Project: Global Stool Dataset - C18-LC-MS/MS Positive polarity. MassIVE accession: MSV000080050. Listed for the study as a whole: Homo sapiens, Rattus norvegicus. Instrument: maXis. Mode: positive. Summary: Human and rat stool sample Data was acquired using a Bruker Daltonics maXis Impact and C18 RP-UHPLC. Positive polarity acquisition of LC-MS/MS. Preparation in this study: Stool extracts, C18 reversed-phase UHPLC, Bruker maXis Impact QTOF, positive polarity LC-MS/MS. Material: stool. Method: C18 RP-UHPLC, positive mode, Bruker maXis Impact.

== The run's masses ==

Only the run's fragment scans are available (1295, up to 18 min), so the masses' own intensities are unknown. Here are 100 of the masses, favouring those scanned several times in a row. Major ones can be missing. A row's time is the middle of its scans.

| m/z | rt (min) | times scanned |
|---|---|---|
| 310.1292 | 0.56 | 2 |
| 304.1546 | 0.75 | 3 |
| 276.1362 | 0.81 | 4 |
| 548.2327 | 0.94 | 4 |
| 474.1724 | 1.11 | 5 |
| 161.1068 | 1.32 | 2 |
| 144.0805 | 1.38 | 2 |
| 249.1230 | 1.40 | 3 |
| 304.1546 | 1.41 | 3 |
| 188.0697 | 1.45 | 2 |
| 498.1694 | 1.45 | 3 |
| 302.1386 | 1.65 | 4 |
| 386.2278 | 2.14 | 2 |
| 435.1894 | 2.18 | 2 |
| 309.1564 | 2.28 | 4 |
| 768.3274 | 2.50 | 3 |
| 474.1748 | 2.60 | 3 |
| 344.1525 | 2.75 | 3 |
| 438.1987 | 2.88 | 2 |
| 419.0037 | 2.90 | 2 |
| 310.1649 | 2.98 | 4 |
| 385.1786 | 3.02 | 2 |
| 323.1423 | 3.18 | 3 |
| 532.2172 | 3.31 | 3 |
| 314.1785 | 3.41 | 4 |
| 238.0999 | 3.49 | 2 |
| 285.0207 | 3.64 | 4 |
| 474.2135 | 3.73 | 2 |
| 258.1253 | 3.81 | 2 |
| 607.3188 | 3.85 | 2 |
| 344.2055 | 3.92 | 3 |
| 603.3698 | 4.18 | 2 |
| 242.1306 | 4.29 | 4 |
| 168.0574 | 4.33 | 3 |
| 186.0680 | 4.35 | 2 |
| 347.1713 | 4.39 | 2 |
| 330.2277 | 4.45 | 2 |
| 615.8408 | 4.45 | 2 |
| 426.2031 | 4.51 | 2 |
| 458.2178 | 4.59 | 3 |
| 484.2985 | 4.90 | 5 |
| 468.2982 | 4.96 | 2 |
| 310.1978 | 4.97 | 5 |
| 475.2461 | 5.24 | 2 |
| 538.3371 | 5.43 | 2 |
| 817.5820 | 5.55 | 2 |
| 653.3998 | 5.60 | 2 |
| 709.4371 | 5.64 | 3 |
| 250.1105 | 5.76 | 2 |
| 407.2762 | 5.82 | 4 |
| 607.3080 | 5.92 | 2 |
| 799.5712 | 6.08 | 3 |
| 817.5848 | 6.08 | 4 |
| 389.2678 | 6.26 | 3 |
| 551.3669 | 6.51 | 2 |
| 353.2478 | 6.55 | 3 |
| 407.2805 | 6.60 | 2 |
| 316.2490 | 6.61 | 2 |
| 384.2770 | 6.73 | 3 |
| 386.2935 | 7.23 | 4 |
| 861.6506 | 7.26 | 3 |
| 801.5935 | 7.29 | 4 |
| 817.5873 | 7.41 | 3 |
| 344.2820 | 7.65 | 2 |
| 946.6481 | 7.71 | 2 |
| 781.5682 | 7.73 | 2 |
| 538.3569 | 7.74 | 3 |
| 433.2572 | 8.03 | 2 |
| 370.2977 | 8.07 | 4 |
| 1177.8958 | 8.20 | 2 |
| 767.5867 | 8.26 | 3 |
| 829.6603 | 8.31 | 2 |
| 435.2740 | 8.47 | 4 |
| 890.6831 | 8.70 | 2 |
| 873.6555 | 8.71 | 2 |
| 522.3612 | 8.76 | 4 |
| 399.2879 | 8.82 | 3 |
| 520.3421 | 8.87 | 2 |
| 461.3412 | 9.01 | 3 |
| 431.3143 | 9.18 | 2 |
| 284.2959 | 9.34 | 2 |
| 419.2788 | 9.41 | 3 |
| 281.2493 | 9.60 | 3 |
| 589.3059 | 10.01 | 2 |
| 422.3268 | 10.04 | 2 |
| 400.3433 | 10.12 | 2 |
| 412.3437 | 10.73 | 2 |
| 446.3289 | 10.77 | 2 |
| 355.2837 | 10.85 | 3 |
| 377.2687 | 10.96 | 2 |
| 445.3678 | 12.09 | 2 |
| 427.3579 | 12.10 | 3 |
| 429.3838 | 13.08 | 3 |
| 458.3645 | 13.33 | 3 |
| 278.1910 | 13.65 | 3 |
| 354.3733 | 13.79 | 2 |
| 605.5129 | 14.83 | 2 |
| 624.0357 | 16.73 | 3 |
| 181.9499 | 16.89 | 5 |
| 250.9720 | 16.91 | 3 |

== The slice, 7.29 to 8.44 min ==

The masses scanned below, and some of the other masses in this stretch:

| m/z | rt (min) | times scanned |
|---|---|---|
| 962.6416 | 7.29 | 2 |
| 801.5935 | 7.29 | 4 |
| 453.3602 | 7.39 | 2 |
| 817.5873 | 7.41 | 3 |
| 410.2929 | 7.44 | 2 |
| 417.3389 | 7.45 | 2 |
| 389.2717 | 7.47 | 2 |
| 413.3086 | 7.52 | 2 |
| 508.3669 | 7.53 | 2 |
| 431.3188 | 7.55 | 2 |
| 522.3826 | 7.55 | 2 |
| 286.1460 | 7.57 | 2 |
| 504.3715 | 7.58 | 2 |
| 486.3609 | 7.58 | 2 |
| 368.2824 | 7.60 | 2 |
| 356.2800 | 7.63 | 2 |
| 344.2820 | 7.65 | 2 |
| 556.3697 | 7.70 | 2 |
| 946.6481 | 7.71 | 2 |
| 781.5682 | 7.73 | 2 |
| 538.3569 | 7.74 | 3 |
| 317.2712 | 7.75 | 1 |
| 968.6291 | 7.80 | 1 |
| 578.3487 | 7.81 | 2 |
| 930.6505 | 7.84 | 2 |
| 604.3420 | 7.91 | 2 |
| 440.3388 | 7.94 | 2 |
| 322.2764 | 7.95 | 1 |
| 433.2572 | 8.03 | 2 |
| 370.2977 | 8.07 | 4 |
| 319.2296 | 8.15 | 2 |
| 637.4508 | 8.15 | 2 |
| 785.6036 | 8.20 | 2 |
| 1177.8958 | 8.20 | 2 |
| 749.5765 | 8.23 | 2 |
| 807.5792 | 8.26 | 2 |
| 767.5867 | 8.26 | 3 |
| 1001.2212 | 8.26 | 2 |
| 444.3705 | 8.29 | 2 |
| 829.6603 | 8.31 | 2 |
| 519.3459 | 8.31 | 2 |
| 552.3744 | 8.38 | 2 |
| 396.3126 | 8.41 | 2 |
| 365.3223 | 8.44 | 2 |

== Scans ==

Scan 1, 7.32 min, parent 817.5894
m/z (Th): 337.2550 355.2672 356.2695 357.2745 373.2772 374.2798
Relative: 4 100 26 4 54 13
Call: Ion formula C48H81O10+; adduct and structure open. Likely class: Steroids and steroid derivatives.
Peak assignments: 355.2672: C24H35O2+ | 373.2772: C24H37O3+

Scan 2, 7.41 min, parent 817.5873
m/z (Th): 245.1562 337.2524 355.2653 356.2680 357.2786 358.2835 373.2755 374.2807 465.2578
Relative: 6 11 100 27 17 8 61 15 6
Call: Ion formula C48H81O10+; adduct and structure open. Likely class: Steroids and steroid derivatives.
Peak assignments: 245.1562: C16H21O2+ | 337.2524: C24H33O+ | 355.2653: C24H35O2+ | 357.2786: C24H37O2+ | 373.2755: C24H37O3+

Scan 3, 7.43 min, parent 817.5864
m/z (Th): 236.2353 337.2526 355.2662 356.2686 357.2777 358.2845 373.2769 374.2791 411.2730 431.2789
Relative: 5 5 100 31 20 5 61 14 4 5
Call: Ion formula C48H81O10+; adduct and structure open. Likely class: Steroids and steroid derivatives.
Peak assignments: 337.2526: C24H33O+ | 355.2662: C24H35O2+ | 357.2777: C24H37O2+ | 373.2769: C24H37O3+ | 431.2789: C26H39O5+

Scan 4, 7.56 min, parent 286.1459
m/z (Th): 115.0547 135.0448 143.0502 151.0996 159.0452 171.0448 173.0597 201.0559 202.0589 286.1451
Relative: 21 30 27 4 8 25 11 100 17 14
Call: Ion formula C17H20NO3+; adduct and structure open. Likely class: Benzodioxoles.
Peak assignments: 115.0547: C9H7+ | 135.0448: C8H7O2+ | 143.0502: C10H7O+ | 159.0452: C10H7O2+ | 171.0448: C11H7O2+ | 173.0597: C11H9O2+ | 201.0559: C12H9O3+ | 286.1451: C17H20NO3+ (precursor)

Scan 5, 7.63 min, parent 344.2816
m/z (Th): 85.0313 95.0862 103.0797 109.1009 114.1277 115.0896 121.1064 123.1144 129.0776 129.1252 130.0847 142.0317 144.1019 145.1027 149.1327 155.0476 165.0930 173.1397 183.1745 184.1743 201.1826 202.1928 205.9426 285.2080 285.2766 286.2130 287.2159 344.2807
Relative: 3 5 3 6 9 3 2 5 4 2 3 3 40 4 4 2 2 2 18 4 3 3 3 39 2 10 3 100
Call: Ion formula C19H38NO4+; adduct and structure open.
Peak assignments: 95.0862: C7H11+ | 109.1009: C8H13+ | 114.1277: C7H16N+ | 130.0847: C6H12NO2+ | 144.1019: C7H14NO2+ | 149.1327: C11H17+ | 183.1745: C12H23O+ | 201.1826: C12H25O2+ | 285.2080: C16H29O4+ | 285.2766: C18H37O2+ | 344.2807: C19H38NO4+ (precursor)

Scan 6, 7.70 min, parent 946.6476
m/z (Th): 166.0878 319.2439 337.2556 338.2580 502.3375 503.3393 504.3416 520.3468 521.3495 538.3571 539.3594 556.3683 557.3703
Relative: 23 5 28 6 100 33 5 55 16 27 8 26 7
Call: C57H88NO10+; most likely C57H87NO10 as [M+H]+. No structure assigned.
Peak assignments: 166.0878: C9H12NO2+ | 319.2439: C24H31+ | 556.3683: C33H50NO6+
Ranked candidates for C57H87NO10 [M+H]+: CC(CCC(=O)OC1CCC2(C)C(C1)CC(O)C1C2CC(O)C2(C)C(C(C)CCC(=O)NC(Cc3ccccc3)C(=O)O)CCC12)C1CCC2C3C(O)CC4CC(O)CCC4(C)C3CC(O)C12C (in silico) (0.20) | something else (0.80)

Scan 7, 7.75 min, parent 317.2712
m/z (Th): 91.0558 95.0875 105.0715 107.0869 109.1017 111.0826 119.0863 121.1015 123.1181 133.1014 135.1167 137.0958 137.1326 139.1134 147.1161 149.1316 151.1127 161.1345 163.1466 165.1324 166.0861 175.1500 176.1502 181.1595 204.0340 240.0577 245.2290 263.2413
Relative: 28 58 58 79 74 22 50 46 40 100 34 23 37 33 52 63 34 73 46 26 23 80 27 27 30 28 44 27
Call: C18H37O4+; most likely C18H36O4 as [M+H]+. No structure assigned. Likely class: Fatty Acyls.
Peak assignments: 91.0558: C7H7+ | 105.0715: C8H9+ | 107.0869: C8H11+ | 109.1017: C8H13+ | 119.0863: C9H11+ | 121.1015: C9H13+ | 123.1181: C9H15+ | 133.1014: C10H13+ | 135.1167: C10H15+ | 137.0958: C9H13O+ | 137.1326: C10H17+ | 139.1134: C9H15O+ | 147.1161: C11H15+ | 149.1316: C11H17+ | 151.1127: C10H15O+ | 163.1466: C12H19+ | 245.2290: C18H29+

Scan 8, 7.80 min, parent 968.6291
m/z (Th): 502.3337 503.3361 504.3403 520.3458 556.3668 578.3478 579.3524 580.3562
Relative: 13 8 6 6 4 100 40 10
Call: Ion formula probably C57H87NNaO10+. Another ion of the same compound would help confirm this.
Peak assignments: 504.3403: C31H47NNaO3+

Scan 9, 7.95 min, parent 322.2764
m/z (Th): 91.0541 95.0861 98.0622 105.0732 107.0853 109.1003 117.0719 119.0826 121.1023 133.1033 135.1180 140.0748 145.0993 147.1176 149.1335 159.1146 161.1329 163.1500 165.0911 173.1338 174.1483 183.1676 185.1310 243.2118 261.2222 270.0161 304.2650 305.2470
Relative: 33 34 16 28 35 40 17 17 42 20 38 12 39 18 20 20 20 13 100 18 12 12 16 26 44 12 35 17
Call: Likely the lipid NAE 18:3 (C20H35NO2, [M+H]+).
Peak assignments: 91.0541: C7H7+ | 95.0861: C7H11+ | 107.0853: C8H11+ | 109.1003: C8H13+ | 121.1023: C9H13+ | 135.1180: C10H15+ | 145.0993: C11H13+ | 147.1176: C11H15+ | 149.1335: C11H17+ | 161.1329: C12H17+ | 163.1500: C12H19+ | 165.0911: C10H13O2+ | 173.1338: C13H17+ | 174.1483: C9H20NO2+ | 243.2118: C18H27+ | 261.2222: C18H29O+ | 304.2650: C20H34NO+ | 305.2470: C20H33O2+

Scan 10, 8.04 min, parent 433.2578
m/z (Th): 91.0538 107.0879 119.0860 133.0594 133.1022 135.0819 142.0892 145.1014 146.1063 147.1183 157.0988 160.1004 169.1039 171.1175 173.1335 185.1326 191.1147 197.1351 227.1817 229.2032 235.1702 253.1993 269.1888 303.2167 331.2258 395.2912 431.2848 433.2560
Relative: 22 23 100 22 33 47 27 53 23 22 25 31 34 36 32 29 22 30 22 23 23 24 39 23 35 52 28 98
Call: Ion formula probably C25H37O6+.
Peak assignments: 91.0538: C7H7+ | 119.0860: C9H11+ | 133.1022: C10H13+ | 135.0819: C9H11O+ | 145.1014: C11H13+ | 147.1183: C11H15+ | 171.1175: C13H15+ | 173.1335: C13H17+ | 185.1326: C14H17+ | 227.1817: C17H23+ | 235.1702: C15H23O2+ | 269.1888: C19H25O+ | 303.2167: C16H31O5+ | 331.2258: C21H31O3+ | 433.2560: C25H37O6+ (precursor)
Ranked candidates for C25H36O6 [M+H]+: CC(=O)C1(O)CCC2C3CC=C4CC(OC(=O)CCC(=O)O)CCC4(C)C3CCC21C (0.05) | CC(=O)OCC(=O)C1(OC(C)=O)CCC2(C)C(CCC3C4CCC(=O)C4(C)CCC32)C1 (0.04) | gitoxigenin 3-acetate, CC(=O)OC1CCC2(C)C(CCC3C2CCC2(C)C(C4=CC(=O)OC4)C(O)CC32O)C1 (0.04) | something else (0.87)

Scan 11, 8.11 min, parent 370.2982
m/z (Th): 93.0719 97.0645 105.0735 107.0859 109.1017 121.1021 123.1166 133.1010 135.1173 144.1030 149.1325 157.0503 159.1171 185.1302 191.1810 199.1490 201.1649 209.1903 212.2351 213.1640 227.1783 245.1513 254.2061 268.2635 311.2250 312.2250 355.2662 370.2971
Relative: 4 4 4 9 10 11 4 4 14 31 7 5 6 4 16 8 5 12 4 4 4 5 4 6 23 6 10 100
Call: Ion formula probably C21H40NO4+.
Peak assignments: 97.0645: C6H9O+ | 107.0859: C8H11+ | 109.1017: C8H13+ | 121.1021: C9H13+ | 123.1166: C9H15+ | 133.1010: C10H13+ | 135.1173: C10H15+ | 144.1030: C7H14NO2+ | 149.1325: C11H17+ | 157.0503: C7H9O4+ | 159.1171: C12H15+ | 191.1810: C14H23+ | 199.1490: C15H19+ | 201.1649: C15H21+ | 209.1903: C14H25O+ | 212.2351: C14H30N+ | 268.2635: C17H34NO+ | 311.2250: C18H31O4+ | 370.2971: C21H40NO4+ (precursor)

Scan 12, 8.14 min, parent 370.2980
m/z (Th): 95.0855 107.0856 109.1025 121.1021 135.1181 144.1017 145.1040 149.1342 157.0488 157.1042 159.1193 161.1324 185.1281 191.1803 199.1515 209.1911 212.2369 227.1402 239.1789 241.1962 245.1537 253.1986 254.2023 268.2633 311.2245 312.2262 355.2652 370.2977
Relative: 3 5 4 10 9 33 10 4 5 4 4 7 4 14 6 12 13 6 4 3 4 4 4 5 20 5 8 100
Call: Ion formula probably C21H40NO4+.
Peak assignments: 95.0855: C7H11+ | 107.0856: C8H11+ | 109.1025: C8H13+ | 121.1021: C9H13+ | 135.1181: C10H15+ | 144.1017: C7H14NO2+ | 149.1342: C11H17+ | 157.0488: C7H9O4+ | 161.1324: C12H17+ | 191.1803: C14H23+ | 209.1911: C14H25O+ | 212.2369: C14H30N+ | 239.1789: C18H23+ | 241.1962: C18H25+ | 268.2633: C17H34NO+ | 311.2245: C18H31O4+ | 370.2977: C21H40NO4+ (precursor)

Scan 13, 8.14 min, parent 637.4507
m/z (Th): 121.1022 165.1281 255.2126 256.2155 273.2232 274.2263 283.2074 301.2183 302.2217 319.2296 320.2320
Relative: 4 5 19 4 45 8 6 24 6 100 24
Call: Ion formula C40H61O6+; adduct and structure open. This scan alone may not settle the call.
Peak assignments: 121.1022: C9H13+ | 165.1281: C11H17O+ | 255.2126: C19H27+ | 273.2232: C19H29O+ | 283.2074: C20H27O+ | 301.2183: C20H29O2+ | 319.2296: C20H31O3+

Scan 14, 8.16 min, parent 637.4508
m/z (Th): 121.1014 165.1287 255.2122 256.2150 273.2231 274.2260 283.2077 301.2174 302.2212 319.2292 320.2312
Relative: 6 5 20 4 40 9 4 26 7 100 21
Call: Ion formula C40H61O6+; adduct and structure open. This scan alone may not settle the call.
Peak assignments: 121.1014: C9H13+ | 165.1287: C11H17O+ | 255.2122: C19H27+ | 273.2231: C19H29O+ | 283.2077: C20H27O+ | 301.2174: C20H29O2+ | 319.2292: C20H31O3+

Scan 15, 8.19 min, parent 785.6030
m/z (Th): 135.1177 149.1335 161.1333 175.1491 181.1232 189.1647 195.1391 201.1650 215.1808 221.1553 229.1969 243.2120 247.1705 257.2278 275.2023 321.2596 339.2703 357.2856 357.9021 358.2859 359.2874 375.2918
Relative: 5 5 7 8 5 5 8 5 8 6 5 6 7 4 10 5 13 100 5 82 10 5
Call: Ion formula C48H81O8+; adduct and structure open. Some main peaks are unassigned, so the spectrum may be mixed.

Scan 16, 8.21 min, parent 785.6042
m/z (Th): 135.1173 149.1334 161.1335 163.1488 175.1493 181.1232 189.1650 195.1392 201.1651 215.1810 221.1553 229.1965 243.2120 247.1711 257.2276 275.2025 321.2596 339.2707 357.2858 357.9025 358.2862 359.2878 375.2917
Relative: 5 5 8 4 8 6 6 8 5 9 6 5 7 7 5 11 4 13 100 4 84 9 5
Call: Ion formula C48H81O8+; adduct and structure open. Likely class: Steroids and steroid derivatives.
Peak assignments: 135.1173: C10H15+ | 149.1334: C11H17+ | 161.1335: C12H17+ | 163.1488: C12H19+ | 175.1493: C13H19+ | 181.1232: C11H17O2+ | 189.1650: C14H21+ | 195.1392: C12H19O2+ | 201.1651: C15H21+ | 215.1810: C16H23+ | 221.1553: C14H21O2+ | 229.1965: C17H25+ | 243.2120: C18H27+ | 247.1711: C16H23O2+ | 257.2276: C19H29+ | 275.2025: C18H27O2+ | 339.2707: C24H35O+ | 375.2917: C24H39O3+

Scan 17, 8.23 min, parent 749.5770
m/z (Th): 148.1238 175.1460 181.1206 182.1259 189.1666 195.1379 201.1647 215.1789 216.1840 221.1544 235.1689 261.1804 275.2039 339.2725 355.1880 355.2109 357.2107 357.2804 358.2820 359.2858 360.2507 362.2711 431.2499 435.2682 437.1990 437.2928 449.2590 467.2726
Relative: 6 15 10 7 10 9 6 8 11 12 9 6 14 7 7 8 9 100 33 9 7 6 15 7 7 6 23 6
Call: Ion formula probably C48H77O6+. This scan alone may not settle the call.
Peak assignments: 181.1206: C11H17O2+ | 195.1379: C12H19O2+ | 201.1647: C15H21+ | 215.1789: C16H23+ | 221.1544: C14H21O2+ | 235.1689: C15H23O2+ | 355.1880: C22H27O4+ | 355.2109: C19H31O6+ | 357.2804: C24H37O2+ | 437.2928: C25H41O6+

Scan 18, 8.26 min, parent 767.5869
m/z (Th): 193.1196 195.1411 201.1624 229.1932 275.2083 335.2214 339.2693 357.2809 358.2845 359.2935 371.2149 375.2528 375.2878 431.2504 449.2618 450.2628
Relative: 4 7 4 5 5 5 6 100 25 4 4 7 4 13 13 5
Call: Ion formula C48H79O7+; adduct and structure open. Likely class: Steroids and steroid derivatives. This scan alone may not settle the call.
Peak assignments: 201.1624: C15H21+ | 229.1932: C17H25+ | 335.2214: C20H31O4+ | 339.2693: C24H35O+ | 357.2809: C24H37O2+ | 359.2935: C24H39O2+ | 375.2528: C23H35O4+ | 375.2878: C24H39O3+
Ranked candidates for C48H78O7 [M+H]+: CC(CCC(=O)OC1CCC2(C)C(C1)CC(O)C1C2CCC2(C)C(C(C)CCC(=O)O)CCC12)C1CCC2C3C(O)CC4CC(O)CCC4(C)C3CCC12C (0.12) | CC(CCC(=O)OC1CCC2(C)C(CCC3C2CC(O)C2(C)C(C(C)CCC(=O)O)CCC32)C1)C1CCC2C3CCC4CC(O)CCC4(C)C3CC(O)C12C (0.04) | something else (0.84)

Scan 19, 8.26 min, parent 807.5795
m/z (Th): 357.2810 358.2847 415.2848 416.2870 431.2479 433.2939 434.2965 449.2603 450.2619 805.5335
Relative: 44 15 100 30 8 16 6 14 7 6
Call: Ion formula probably C48H80NaO8+. This scan alone may not settle the call.
Peak assignments: 357.2810: C24H37O2+ | 431.2479: C25H35O6+

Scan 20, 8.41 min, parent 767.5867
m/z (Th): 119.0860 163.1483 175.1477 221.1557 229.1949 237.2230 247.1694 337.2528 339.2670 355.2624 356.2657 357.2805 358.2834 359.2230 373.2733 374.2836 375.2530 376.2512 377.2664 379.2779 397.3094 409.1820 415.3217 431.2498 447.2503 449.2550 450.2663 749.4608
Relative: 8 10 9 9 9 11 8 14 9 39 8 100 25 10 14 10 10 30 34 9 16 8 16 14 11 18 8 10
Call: Ion formula probably C48H79O7+.
Peak assignments: 119.0860: C9H11+ | 163.1483: C12H19+ | 175.1477: C13H19+ | 221.1557: C14H21O2+ | 229.1949: C17H25+ | 237.2230: C16H29O+ | 247.1694: C16H23O2+ | 337.2528: C24H33O+ | 339.2670: C24H35O+ | 355.2624: C24H35O2+ | 357.2805: C24H37O2+ | 359.2230: C22H31O4+ | 373.2733: C24H37O3+ | 375.2530: C23H35O4+ | 377.2664: C23H37O4+ | 397.3094: C27H41O2+ | 415.3217: C27H43O3+ | 449.2550: C25H37O7+
Ranked candidates for C48H78O7 [M+H]+: CC(CCC(=O)OC1CCC2(C)C(C1)CC(O)C1C2CCC2(C)C(C(C)CCC(=O)O)CCC12)C1CCC2C3C(O)CC4CC(O)CCC4(C)C3CCC12C (0.07) | CC(CCC(=O)OC1CCC2(C)C(CCC3C2CC(O)C2(C)C(C(C)CCC(=O)O)CCC32)C1)C1CCC2C3CCC4CC(O)CCC4(C)C3CC(O)C12C (0.04) | something else (0.89)

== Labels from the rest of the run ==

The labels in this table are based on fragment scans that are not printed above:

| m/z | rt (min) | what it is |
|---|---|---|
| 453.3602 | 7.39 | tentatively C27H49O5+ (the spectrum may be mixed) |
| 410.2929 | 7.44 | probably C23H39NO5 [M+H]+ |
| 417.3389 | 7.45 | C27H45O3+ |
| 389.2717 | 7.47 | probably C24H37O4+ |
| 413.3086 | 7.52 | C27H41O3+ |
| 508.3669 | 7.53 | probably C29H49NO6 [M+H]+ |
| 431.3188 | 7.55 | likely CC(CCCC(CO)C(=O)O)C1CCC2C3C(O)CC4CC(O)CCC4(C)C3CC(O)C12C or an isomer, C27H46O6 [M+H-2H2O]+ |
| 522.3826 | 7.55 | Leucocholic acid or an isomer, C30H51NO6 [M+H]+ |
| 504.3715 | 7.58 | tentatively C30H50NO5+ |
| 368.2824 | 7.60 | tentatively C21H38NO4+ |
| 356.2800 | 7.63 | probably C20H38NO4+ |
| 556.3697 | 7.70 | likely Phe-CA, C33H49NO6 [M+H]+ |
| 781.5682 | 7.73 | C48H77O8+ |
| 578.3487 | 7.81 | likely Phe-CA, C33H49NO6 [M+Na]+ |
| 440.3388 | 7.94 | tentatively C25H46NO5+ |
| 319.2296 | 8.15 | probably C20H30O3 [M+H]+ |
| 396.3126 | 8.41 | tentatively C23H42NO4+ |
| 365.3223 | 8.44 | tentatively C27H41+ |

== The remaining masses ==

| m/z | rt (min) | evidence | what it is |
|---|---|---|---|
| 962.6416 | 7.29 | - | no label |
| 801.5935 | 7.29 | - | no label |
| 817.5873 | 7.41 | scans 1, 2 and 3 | C48H81O10+ |
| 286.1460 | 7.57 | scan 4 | C17H20NO3+ |
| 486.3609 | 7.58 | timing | probably [M+H-2H2O]+ of the molecule that gives 522.3826 (Leucocholic acid or an isomer) |
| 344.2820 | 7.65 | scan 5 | C19H38NO4+ |
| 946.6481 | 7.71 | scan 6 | probably C57H87NO10 [M+H]+ |
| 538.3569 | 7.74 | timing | probably [M+H-H2O]+ of the molecule that gives 556.3697 (likely Phe-CA) |
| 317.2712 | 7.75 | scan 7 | probably C18H36O4 [M+H]+ |
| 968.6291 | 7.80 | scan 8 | tentatively C57H87NNaO10+ |
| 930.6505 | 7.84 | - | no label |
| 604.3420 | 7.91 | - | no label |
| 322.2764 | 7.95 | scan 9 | likely NAE 18:3, C20H35NO2 [M+H]+ |
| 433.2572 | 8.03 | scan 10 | tentatively C25H37O6+ |
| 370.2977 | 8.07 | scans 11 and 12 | tentatively C21H40NO4+ |
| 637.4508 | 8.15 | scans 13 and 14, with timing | probably [2M+H]+ of the molecule that gives 319.2296 (C20H30O3) |
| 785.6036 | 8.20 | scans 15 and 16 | probably C48H81O8+ (the spectrum may be mixed) |
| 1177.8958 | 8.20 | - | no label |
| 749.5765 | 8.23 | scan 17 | tentatively C48H77O6+ |
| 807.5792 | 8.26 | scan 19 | tentatively C48H80NaO8+ |
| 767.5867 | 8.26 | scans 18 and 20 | probably C48H79O7+ |
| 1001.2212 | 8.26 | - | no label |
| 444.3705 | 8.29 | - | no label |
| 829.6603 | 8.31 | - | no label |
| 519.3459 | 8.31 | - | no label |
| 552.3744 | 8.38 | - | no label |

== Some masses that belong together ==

- At 7.55 min, 2 masses probably come from one molecule, Leucocholic acid or an isomer (C30H51NO6): 522.3826 [M+H]+ and 486.3609 [M+H-2H2O]+.
- At 7.70 min, 2 masses probably come from one molecule, likely Phe-CA (C33H49NO6): 556.3697 [M+H]+ and 538.3569 [M+H-H2O]+.
- At 8.15 min, 2 masses probably come from one molecule, C20H30O3: 319.2296 [M+H]+ and 637.4508 [2M+H]+.